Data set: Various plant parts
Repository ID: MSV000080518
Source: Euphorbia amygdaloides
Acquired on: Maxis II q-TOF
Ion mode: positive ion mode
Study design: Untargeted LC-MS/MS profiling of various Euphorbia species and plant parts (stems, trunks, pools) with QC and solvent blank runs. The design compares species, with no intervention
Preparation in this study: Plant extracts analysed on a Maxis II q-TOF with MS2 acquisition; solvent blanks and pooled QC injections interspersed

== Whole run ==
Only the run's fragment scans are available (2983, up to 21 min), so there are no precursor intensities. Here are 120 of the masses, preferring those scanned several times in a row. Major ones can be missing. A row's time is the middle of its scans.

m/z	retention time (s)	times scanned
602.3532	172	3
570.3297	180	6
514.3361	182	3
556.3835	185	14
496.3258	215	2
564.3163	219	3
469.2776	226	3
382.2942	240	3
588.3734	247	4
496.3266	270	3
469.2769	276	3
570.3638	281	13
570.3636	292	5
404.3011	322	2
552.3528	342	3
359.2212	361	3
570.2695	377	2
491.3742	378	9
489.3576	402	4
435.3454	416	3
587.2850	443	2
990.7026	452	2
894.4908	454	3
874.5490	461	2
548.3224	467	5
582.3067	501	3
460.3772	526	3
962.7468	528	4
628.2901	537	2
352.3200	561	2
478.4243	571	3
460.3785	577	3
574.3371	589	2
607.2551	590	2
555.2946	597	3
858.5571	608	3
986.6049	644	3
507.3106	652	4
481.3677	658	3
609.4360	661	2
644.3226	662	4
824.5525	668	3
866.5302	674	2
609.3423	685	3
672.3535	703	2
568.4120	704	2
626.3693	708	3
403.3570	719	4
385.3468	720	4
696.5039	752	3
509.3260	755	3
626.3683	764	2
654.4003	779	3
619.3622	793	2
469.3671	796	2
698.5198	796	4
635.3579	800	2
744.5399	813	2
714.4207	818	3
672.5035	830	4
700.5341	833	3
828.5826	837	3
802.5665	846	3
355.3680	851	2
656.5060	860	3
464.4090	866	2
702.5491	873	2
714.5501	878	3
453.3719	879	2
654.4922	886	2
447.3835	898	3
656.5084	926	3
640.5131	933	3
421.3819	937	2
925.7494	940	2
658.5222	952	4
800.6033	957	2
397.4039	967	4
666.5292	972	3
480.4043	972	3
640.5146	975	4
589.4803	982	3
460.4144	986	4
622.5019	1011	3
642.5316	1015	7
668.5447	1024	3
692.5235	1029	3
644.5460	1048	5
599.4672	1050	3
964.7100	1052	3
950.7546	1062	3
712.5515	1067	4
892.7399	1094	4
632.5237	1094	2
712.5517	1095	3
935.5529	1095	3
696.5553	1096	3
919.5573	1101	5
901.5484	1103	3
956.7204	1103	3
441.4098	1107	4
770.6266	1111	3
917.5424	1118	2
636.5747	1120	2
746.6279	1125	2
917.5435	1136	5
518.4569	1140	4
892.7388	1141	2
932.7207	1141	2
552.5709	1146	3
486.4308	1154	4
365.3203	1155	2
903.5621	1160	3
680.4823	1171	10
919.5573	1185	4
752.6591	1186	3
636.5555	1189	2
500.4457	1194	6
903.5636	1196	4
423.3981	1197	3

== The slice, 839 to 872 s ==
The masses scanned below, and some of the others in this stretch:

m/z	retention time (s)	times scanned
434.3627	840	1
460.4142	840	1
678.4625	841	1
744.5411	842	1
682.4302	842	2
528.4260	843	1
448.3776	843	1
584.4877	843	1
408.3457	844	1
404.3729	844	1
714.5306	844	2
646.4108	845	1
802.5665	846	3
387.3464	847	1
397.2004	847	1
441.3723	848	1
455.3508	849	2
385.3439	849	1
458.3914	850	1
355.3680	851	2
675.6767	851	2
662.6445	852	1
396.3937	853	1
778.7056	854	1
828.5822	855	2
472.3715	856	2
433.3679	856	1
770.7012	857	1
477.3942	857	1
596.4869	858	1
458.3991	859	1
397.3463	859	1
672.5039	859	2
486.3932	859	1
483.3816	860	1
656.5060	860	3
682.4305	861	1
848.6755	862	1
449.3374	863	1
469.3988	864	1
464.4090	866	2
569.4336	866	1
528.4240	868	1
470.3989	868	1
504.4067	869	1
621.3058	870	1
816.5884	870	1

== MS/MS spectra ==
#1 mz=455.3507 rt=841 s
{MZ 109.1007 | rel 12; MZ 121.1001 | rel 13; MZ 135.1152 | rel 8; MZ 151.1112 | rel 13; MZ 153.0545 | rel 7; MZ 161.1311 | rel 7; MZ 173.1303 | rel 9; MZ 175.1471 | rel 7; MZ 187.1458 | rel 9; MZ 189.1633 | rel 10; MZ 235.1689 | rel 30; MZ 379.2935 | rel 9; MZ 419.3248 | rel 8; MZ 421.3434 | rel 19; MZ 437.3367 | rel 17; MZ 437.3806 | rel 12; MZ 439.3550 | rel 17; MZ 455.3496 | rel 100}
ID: Ion formula C30H47O3+; adduct and structure open.

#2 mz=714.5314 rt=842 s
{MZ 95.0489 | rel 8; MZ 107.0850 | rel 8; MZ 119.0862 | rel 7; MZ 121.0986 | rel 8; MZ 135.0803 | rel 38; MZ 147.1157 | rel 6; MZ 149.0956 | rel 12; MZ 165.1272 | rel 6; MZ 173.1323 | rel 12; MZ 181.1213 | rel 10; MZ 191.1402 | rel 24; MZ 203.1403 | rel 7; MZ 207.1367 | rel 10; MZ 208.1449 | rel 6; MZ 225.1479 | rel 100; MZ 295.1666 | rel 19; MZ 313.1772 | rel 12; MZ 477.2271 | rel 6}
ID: Fragments with one fitting formula: 173.1323 C13H17+, 165.1272 C11H17O+, 149.0956 C10H13O+, 147.1157 C11H15+, 135.0803 C9H11O+, 107.0850 C8H11+, 95.0489 C6H7O+. No confident formula. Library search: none.

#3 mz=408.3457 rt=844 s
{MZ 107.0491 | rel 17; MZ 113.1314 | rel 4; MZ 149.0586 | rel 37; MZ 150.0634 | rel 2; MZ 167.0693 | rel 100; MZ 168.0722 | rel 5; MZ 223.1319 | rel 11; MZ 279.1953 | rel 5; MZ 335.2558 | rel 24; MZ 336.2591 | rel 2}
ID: Likely Octyl-3,5-di-tert-butyl-4-hydroxyhydrocinnamate, CCCCCCCCOC(=O)CCc1cc(C(C)(C)C)c(O)c(C(C)(C)C)c1 or a close isomer (C25H42O3, [M+NH4]+).
Ranked candidates for C25H42O3 [M+NH4]+: Octyl-3,5-di-tert-butyl-4-hydroxyhydrocinnamate, CCCCCCCCOC(=O)CCc1cc(C(C)(C)C)c(O)c(C(C)(C)C)c1: 0.21; 2-ethylhexyl 3-(3,5-ditert-butyl-4-hydroxyphenyl)propanoate, CCCCC(CC)COC(=O)CCc1cc(C(C)(C)C)c(O)c(C(C)(C)C)c1: 0.09; CC(C)CCCCCOC(=O)CCc1cc(C(C)(C)C)c(O)c(C(C)(C)C)c1: 0.03; none of these: 0.67
Peak formulas, by exact mass: 335.2558 = C21H35O3+ loss of C4H11N; 223.1319 = C13H19O3+ loss of C12H27N; 167.0693 = C9H11O3+; 149.0586 = C9H9O2+; 113.1314 = C8H17+; 107.0491 = C7H7O+

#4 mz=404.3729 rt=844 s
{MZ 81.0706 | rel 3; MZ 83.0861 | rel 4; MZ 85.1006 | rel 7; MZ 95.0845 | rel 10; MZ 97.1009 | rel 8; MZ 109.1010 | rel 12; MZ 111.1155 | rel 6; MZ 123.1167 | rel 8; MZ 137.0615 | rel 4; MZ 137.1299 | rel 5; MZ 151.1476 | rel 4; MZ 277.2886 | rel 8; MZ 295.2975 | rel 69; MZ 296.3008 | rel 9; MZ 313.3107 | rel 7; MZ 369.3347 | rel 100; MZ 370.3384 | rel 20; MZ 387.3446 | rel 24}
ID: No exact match. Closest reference: MG 16:0 ([M+NH4]+ 348.3108), shifted by +56.0626 (+C4H8). Ion C23H50NO4+, neutral C23H46O4. Probably C4H8 more (longer chain); the site is not known. The scaffold is a hypothesis.
Peak formulas, by exact mass: 387.3446 = C23H47O4+ loss of NH3; 369.3347 = C23H45O3+ loss of H2O + NH3; 295.2975 = C20H39O+; 277.2886 = C20H37+; 151.1476 = C11H19+; 123.1167 = C9H15+; 109.1010 = C8H13+; 97.1009 = C7H13+; 95.0845 = C7H11+; 85.1006 = C6H13+

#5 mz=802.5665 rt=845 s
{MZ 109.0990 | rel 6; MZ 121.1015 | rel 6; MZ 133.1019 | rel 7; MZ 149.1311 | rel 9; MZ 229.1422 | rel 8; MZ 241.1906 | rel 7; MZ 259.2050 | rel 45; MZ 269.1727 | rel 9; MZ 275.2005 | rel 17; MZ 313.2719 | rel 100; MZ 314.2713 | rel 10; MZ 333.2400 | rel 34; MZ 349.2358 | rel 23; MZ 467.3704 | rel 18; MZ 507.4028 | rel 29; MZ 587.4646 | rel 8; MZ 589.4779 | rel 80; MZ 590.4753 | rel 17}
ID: Fragments with one fitting formula: 149.1311 C11H17+. No confident formula. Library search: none.

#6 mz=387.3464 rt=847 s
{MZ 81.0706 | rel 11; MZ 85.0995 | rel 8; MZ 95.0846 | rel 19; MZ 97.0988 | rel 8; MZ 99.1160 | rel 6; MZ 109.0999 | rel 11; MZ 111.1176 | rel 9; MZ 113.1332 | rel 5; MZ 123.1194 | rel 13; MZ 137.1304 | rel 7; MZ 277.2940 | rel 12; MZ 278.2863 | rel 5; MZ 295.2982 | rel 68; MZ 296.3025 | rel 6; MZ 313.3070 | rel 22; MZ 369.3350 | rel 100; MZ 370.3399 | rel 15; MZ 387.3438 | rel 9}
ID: Comes out with scan 4, and together they fit one molecule, C23H46O4, as [M+NH4]+ there and [M+H]+ here. The ion is then C23H47O4+.
Peak formulas, by exact mass: 387.3438 = C23H47O4+ precursor; 369.3350 = C23H45O3+ loss of H2O; 313.3070 = C20H41O2+ loss of C3H6O2; 295.2982 = C20H39O+ loss of C3H8O3; 109.0999 = C8H13+; 99.1160 = C7H15+; 95.0846 = C7H11+

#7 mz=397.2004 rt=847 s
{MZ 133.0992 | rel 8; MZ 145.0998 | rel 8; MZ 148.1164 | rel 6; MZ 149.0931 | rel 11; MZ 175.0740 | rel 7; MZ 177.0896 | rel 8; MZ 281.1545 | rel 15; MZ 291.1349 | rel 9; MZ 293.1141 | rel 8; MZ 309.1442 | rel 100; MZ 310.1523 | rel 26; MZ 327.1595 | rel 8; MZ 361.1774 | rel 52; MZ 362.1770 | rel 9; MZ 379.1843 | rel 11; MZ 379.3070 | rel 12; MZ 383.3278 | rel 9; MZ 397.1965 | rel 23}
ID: Neutral losses: 2 H2O to 361.1774. Fragments with one fitting formula: 145.0998 C11H13+. No confident formula. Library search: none.

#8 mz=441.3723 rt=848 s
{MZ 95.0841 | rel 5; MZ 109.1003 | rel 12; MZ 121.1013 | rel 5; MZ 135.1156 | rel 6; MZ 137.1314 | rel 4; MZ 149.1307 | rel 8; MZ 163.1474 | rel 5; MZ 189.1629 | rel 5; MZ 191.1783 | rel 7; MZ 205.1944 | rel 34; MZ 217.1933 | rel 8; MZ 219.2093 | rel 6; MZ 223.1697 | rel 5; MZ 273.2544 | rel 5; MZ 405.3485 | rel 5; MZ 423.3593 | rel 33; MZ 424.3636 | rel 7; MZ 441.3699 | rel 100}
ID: Likely formula C30H48O2 ([M+H]+, ion C30H49O2+).
Peak formulas, by exact mass: 441.3699 = C30H49O2+ precursor; 423.3593 = C30H47O+ loss of H2O; 405.3485 = C30H45+ loss of 2 H2O; 219.2093 = C16H27+; 217.1933 = C16H25+; 205.1944 = C15H25+; 191.1783 = C14H23+; 189.1629 = C14H21+; 163.1474 = C12H19+; 149.1307 = C11H17+; 137.1314 = C10H17+; 135.1156 = C10H15+; 109.1003 = C8H13+; 95.0841 = C7H11+

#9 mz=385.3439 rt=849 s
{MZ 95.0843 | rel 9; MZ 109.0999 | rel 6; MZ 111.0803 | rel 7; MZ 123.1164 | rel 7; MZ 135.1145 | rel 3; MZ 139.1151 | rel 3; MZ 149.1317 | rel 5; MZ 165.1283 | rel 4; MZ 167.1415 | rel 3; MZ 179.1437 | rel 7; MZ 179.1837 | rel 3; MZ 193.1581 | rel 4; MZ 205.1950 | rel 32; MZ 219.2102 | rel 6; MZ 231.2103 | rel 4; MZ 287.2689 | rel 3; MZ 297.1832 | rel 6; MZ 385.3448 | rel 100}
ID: Ion formula probably C27H45O+.
Peak formulas, by exact mass: 385.3448 = C27H45O+ precursor; 231.2103 = C17H27+ loss of C10H18O; 219.2102 = C16H27+ loss of C11H18O; 193.1581 = C13H21O+ loss of C14H24; 167.1415 = C11H19O+; 149.1317 = C11H17+; 123.1164 = C9H15+; 111.0803 = C7H11O+; 109.0999 = C8H13+; 95.0843 = C7H11+

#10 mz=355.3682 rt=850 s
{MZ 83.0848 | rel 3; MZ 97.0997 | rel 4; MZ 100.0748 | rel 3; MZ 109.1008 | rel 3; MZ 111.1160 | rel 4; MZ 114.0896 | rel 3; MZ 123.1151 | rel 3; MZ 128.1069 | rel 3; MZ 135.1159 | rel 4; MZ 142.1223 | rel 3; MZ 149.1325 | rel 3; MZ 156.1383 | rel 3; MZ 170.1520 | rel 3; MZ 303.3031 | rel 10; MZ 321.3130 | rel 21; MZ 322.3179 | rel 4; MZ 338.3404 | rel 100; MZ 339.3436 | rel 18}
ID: Ion formula probably C22H47N2O+.
Peak formulas, by exact mass: 338.3404 = C22H44NO+ loss of NH3; 111.1160 = C8H15+; 97.0997 = C7H13+

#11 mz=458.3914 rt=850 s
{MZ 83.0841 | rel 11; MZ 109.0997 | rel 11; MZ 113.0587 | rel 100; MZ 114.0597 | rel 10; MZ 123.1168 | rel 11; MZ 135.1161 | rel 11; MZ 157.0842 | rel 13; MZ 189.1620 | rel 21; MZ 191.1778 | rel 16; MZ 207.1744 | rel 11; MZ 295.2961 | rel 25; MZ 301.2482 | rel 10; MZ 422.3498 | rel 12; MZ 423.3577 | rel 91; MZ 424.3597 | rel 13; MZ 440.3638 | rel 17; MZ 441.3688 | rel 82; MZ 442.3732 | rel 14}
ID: Fragments with one fitting formula: 135.1161 C10H15+, 123.1168 C9H15+. No confident formula. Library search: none.

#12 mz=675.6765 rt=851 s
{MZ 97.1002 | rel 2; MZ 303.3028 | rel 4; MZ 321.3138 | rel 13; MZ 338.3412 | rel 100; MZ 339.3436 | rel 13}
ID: Ion formula C44H87N2O2+; adduct and structure open. Class: Fatty Acyls.
Peak formulas, by exact mass: 338.3412 = C22H44NO+; 321.3138 = C22H41O+; 303.3028 = C22H39+

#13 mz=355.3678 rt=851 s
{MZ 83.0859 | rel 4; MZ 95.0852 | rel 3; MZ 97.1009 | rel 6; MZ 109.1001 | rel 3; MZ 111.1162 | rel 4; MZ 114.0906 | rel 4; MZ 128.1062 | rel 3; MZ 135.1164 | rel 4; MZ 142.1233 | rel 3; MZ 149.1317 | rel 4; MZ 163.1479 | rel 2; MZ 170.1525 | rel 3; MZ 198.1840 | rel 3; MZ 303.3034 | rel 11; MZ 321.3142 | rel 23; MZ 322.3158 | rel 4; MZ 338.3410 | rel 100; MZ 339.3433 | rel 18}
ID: Ion formula probably C22H47N2O+.
Peak formulas, by exact mass: 338.3410 = C22H44NO+ loss of NH3; 135.1164 = C10H15+; 111.1162 = C8H15+; 97.1009 = C7H13+; 83.0859 = C6H11+

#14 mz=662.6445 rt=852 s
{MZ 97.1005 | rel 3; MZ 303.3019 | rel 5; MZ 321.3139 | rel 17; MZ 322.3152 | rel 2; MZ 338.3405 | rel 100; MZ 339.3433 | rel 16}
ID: Candidate ion formulas, none certain: C43H84NO3+, score 0.70. If C43H84NO3+: fragments: 338.3405 C22H44NO+, 321.3139 C22H41O+, 303.3019 C22H39+. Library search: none.

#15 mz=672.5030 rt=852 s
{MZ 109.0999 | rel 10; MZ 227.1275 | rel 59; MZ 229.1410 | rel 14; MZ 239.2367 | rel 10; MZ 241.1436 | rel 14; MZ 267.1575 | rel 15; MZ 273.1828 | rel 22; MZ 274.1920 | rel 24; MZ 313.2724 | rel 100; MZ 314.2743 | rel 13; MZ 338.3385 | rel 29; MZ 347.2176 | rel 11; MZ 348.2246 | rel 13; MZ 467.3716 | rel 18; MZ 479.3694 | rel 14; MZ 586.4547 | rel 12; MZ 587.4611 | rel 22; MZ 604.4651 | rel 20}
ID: Fragments with one fitting formula: 109.0999 C8H13+. No confident formula. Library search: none.

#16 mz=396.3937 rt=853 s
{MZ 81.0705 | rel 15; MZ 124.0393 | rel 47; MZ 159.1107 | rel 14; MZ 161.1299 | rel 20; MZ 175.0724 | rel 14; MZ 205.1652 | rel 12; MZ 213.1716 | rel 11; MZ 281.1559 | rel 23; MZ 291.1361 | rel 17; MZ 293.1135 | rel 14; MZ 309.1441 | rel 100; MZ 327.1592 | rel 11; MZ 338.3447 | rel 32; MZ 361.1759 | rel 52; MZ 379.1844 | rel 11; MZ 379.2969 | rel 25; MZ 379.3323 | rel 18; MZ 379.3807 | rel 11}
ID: Ion formula probably C24H50N3O+. Another ion of the same compound would help confirm this. Some main peaks are unassigned, so the spectrum may be mixed.

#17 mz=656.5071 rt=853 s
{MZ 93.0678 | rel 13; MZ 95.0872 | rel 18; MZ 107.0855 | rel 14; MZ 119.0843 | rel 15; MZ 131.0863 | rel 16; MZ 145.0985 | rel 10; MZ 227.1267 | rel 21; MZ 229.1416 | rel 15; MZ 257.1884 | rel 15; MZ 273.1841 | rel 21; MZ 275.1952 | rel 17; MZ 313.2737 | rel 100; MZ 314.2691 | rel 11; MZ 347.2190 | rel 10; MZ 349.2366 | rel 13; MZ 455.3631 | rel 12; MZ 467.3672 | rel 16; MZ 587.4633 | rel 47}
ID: Ion formula probably C37H70NO8+.
Peak formulas, by exact mass: 349.2366 = C21H33O4+; 347.2190 = C21H31O4+; 313.2737 = C22H35N+•; 273.1841 = C18H25O2+; 257.1884 = C18H25O+; 229.1416 = C12H21O4+; 227.1267 = C12H19O4+; 119.0843 = C9H11+; 107.0855 = C8H11+

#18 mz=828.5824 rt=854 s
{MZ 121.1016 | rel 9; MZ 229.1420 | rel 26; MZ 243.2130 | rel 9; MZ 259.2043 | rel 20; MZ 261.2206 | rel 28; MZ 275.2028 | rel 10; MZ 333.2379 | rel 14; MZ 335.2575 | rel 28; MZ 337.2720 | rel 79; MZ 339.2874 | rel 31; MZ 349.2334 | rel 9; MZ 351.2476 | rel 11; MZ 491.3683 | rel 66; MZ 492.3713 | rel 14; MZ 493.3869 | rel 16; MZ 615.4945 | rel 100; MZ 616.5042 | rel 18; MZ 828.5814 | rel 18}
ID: No confident formula. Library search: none.

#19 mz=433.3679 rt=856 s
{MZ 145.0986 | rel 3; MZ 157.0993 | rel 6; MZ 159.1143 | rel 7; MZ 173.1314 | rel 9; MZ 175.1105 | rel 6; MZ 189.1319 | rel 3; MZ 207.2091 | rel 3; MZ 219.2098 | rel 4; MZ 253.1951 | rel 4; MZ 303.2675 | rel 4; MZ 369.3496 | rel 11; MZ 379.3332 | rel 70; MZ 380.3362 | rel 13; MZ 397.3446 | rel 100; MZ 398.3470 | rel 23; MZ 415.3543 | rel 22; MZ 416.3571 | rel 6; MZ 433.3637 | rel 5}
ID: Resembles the [M+H]+ spectrum of cholestan-6-oxo-3,5-diol (LMST01010126) (CC(C)CCCC(C)C1CCC2C3CC(=O)C4(O)CC(O)CCC4(C)C3CCC12C, m/z 419.3520); the precursor differs by +CH2. Likely C28H48O3, observed as [M+H]+. The scaffold is a hypothesis.
Peak formulas, by exact mass: 433.3637 = C28H49O3+ precursor; 415.3543 = C28H47O2+ loss of H2O; 397.3446 = C28H45O+ loss of 2 H2O; 379.3332 = C28H43+ loss of 3 H2O; 369.3496 = C27H45+ loss of CH2O2 + H2O; 219.2098 = C16H27+; 207.2091 = C15H27+; 175.1105 = C12H15O+; 173.1314 = C13H17+

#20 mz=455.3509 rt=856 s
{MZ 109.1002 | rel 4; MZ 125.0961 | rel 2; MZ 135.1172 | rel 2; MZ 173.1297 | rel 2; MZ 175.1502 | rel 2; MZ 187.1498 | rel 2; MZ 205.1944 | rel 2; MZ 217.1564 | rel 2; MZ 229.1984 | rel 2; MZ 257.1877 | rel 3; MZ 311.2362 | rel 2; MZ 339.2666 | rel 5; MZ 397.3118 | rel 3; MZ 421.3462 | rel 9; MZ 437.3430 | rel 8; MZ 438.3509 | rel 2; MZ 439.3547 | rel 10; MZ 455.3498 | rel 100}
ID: Ion formula C30H47O3+; adduct and structure open.

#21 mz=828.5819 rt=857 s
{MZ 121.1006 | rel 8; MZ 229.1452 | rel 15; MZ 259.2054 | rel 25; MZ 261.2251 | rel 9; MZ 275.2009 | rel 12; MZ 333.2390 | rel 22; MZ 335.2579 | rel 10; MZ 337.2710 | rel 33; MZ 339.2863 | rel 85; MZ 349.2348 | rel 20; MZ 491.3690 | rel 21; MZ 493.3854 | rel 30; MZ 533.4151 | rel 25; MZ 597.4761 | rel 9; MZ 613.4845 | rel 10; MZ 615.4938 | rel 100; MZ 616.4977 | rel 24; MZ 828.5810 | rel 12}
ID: No confident formula. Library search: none.

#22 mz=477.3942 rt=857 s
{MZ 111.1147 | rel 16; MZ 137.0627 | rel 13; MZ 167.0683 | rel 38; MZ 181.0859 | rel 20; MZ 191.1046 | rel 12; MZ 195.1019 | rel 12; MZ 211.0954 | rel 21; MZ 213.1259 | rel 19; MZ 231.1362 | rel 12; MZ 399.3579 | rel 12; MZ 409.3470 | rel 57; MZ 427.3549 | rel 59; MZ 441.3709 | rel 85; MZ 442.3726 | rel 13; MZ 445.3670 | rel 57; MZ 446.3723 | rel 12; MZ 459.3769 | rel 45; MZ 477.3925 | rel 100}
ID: Neutral losses: CH4O to 445.3670, 2 H2O to 441.3709. Candidate ion formulas, none certain: C30H53O4+, score 0.43. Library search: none.

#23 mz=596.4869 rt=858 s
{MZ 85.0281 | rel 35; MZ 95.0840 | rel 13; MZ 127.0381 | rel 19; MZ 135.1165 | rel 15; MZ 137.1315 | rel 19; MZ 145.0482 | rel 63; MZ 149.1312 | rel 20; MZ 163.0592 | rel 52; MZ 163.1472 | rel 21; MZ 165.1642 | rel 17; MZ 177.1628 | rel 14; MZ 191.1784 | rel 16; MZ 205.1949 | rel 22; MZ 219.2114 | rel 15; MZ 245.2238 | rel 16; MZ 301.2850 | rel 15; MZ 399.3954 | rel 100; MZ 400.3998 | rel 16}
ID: Tentatively CCC(CCC(C)C1CCC2C3CCC4CC(OC5OC(CO)C(O)C(O)C5O)CCC4(C)C3CCC12C)C(C)C or a related isomer (C35H62O6, [M+NH4]+). Class: Steroids and steroid derivatives.
Ranked candidates for C35H62O6 [M+NH4]+: CCC(CCC(C)C1CCC2C3CCC4CC(OC5OC(CO)C(O)C(O)C5O)CCC4(C)C3CCC12C)C(C)C: 0.11; none of these: 0.89
Peak formulas, by exact mass: 399.3954 = C29H51+ loss of C6H15NO6; 205.1949 = C15H25+; 191.1784 = C14H23+; 177.1628 = C13H21+; 163.1472 = C12H19+; 163.0592 = C6H11O5+; 149.1312 = C11H17+; 145.0482 = C6H9O4+; 137.1315 = C10H17+; 135.1165 = C10H15+; 127.0381 = C6H7O3+; 95.0840 = C7H11+; 85.0281 = C4H5O2+

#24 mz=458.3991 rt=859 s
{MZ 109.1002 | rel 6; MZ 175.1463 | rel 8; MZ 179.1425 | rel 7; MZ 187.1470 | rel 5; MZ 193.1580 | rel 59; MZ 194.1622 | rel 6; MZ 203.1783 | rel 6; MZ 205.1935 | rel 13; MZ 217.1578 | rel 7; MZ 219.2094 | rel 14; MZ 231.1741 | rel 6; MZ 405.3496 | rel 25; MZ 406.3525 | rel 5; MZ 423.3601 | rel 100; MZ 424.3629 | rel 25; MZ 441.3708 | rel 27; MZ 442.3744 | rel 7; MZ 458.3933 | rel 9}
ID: Ion formula C30H52NO2+; adduct and structure open.
Peak formulas, by exact mass: 458.3933 = C30H52NO2+ precursor; 441.3708 = C30H49O2+ loss of NH3; 423.3601 = C30H47O+ loss of H2O + NH3; 405.3496 = C30H45+ loss of 2 H2O + NH3; 231.1741 = C16H23O+; 219.2094 = C16H27+; 217.1578 = C15H21O+; 205.1935 = C15H25+; 203.1783 = C15H23+; 193.1580 = C13H21O+; 187.1470 = C14H19+; 179.1425 = C12H19O+; 175.1463 = C13H19+; 109.1002 = C8H13+

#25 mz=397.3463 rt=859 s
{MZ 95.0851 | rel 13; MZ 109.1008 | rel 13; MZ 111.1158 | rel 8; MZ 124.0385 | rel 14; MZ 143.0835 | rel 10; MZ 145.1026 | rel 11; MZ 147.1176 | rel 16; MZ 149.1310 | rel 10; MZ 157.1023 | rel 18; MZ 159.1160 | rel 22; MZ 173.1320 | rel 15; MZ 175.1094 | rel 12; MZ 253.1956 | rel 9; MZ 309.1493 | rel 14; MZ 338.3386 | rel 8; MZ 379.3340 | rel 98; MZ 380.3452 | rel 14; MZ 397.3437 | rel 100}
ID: Comes out with scan 19, and together they fit one molecule, C28H48O3, as [M+H]+ there and [M+H-2H2O]+ here. That would make the ion C28H45O+.
Ranked candidates for C28H44O [M+H]+: Ergosterol, CC(C)C(C)C=CC(C)C1CCC2C3=CC=C4CC(O)CCC4(C)C3CCC21C: 0.08; CC1=C(C=CC2=CCCC3(C)C2CCC3C(C)C=CC(C)C(C)C)CC(O)CC1: 0.07; CC(C)C(C)C=CC(C)C1CCC2C3=CCC4CCCC(=O)C4(C)C3CCC21C: 0.06; CC(C)=C(C)CCC(C)C1CCC2C3=CC=C4CCCC(O)C4(C)C3CCC21C: 0.04; none of these: 0.75
Peak formulas, by exact mass: 397.3437 = C28H45O+ precursor; 379.3340 = C28H43+ loss of H2O; 173.1320 = C13H17+; 159.1160 = C12H15+; 149.1310 = C11H17+; 111.1158 = C8H15+; 109.1008 = C8H13+; 95.0851 = C7H11+

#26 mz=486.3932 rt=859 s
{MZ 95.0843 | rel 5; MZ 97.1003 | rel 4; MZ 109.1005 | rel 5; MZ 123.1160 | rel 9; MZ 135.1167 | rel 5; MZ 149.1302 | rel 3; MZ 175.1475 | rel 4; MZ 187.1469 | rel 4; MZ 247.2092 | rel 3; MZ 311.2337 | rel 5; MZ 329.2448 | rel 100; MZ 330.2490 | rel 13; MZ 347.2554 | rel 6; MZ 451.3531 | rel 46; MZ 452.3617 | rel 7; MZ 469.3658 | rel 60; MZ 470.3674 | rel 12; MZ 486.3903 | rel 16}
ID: Ion formula C31H52NO3+; adduct and structure open.
Peak formulas, by exact mass: 486.3903 = C31H52NO3+ precursor; 469.3658 = C31H49O3+ loss of NH3; 451.3531 = C31H47O2+ loss of H2O + NH3; 347.2554 = C22H35O3+ loss of C9H17N; 329.2448 = C22H33O2+ loss of C9H19NO; 311.2337 = C22H31O+ loss of C9H21NO2; 135.1167 = C10H15+; 123.1160 = C9H15+; 109.1005 = C8H13+; 95.0843 = C7H11+

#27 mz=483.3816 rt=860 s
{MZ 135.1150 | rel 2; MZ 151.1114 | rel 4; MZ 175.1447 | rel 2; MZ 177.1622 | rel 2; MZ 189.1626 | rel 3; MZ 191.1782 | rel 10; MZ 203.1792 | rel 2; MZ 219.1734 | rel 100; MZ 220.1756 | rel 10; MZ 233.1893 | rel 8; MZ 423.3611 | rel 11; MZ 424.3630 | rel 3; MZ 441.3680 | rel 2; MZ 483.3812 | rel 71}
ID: Likely formula C32H50O3 ([M+H]+, ion C32H51O3+).
Peak formulas, by exact mass: 483.3812 = C32H51O3+ precursor; 423.3611 = C30H47O+ loss of C2H4O2; 233.1893 = C16H25O+; 219.1734 = C15H23O+; 191.1782 = C14H23+

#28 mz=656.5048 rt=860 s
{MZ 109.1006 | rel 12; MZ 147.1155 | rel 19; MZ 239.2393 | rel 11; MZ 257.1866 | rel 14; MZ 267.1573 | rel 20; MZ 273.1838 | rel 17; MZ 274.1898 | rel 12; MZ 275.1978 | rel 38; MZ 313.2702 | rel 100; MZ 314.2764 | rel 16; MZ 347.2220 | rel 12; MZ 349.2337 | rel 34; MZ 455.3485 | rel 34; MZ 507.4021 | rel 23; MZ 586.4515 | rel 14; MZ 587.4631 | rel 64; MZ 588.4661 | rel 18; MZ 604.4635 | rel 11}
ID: Ion formula probably C37H70NO8+. A better scan would help confirm this.

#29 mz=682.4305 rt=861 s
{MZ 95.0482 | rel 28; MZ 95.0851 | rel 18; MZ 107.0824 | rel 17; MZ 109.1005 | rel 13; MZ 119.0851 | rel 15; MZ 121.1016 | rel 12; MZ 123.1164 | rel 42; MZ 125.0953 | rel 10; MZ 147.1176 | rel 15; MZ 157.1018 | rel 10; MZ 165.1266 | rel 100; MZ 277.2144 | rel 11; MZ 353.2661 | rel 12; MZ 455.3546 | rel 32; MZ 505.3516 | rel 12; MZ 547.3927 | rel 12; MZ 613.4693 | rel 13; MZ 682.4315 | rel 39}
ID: Ion formula probably C40H60NO8+.
Ranked candidates for C40H56O8 [M+NH4]+: Bisandrographolide A, C=C1CCC2C(C)(CO)C(O)CCC2(C)C1C=CC1=CC(C(CC2C(=C)CCC3C(C)(CO)C(O)CCC23C)C2=CCOC2=O)OC1=O: 0.19; none of these: 0.81
Peak formulas, by exact mass: 682.4315 = C40H60NO8+ precursor; 353.2661 = C21H37O4+; 277.2144 = C18H29O2+; 165.1266 = C11H17O+; 125.0953 = C8H13O+; 123.1164 = C9H15+; 119.0851 = C9H11+; 109.1005 = C8H13+; 95.0851 = C7H11+; 95.0482 = C6H7O+

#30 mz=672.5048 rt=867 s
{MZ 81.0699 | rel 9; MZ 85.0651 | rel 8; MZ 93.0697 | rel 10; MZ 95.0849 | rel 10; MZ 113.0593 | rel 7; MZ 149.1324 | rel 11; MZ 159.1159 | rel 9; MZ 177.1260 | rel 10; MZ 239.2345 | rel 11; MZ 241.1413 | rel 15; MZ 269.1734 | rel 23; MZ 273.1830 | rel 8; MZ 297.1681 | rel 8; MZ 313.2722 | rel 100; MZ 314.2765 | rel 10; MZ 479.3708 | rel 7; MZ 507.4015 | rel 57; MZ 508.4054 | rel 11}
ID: Fragments with one fitting formula: 159.1159 C12H15+, 149.1324 C11H17+, 113.0593 C6H9O2+, 95.0849 C7H11+, 93.0697 C7H9+, 81.0699 C6H9+. No confident formula. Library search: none.

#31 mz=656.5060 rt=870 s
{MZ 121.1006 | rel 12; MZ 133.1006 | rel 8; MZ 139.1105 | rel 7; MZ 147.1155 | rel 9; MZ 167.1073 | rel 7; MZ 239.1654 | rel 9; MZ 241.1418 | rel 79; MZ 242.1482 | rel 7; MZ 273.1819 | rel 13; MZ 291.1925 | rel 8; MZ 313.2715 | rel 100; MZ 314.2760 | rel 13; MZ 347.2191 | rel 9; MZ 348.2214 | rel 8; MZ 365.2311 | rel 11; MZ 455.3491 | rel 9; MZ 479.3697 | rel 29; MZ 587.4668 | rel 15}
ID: Fragments with one fitting formula: 147.1155 C11H15+. No confident formula. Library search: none.

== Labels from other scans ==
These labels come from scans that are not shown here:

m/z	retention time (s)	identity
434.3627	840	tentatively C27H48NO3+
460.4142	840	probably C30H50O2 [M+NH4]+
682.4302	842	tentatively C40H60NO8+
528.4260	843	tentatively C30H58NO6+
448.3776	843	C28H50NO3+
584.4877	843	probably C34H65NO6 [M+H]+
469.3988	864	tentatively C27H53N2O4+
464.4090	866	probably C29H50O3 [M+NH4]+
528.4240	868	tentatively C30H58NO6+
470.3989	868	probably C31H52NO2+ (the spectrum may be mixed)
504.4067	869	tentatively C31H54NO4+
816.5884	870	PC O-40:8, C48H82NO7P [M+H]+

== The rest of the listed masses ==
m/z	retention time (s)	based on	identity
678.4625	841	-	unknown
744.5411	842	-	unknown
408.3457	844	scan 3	likely Octyl-3,5-di-tert-butyl-4-hydroxyhydrocinnamate or an isomer, C25H42O3 [M+NH4]+, usually a lab contaminant
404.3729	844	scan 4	probably C23H46O4 [M+NH4]+
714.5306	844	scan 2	unknown
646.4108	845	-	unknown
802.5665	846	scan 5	unknown
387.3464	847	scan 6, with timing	probably [M+H]+ of the molecule that gives 404.3729 (C23H46O4)
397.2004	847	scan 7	unknown
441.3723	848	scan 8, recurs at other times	probably C30H48O2 [M+H]+ (perhaps background, or a peak's tail)
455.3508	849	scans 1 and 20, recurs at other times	probably C30H47O3+ (perhaps background, or a peak's tail)
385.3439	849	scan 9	tentatively C27H45O+
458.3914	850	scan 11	unknown
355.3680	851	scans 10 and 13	tentatively C22H47N2O+
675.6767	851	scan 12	C44H87N2O2+
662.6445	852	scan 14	unknown
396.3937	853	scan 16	tentatively C24H50N3O+ (the spectrum may be mixed)
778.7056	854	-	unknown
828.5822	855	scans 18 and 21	unknown
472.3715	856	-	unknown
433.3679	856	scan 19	probably C28H48O3 [M+H]+
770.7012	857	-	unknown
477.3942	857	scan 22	unknown
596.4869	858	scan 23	tentatively CCC(CCC(C)C1CCC2C3CCC4CC(OC5OC(CO)C(O)C(O)C5O)CCC4(C)C3CCC12C)C(C)C or an isomer, C35H62O6 [M+NH4]+
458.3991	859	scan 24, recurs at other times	C30H52NO2+ (perhaps background, or a peak's tail)
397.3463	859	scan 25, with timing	probably [M+H-2H2O]+ of the molecule that gives 433.3679 (C28H48O3)
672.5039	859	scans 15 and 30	unknown
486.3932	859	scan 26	C31H52NO3+
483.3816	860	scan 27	probably C32H50O3 [M+H]+
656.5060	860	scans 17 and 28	tentatively C37H70NO8+
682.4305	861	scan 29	tentatively C40H60NO8+
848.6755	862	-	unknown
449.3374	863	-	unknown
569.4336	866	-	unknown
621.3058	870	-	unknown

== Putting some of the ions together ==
- At 844 s, 2 masses probably come from one molecule, C23H46O4: 404.3729 [M+NH4]+ and 387.3464 [M+H]+.
- At 856 s, 2 masses probably come from one molecule, C28H48O3: 433.3679 [M+H]+ and 397.3463 [M+H-2H2O]+.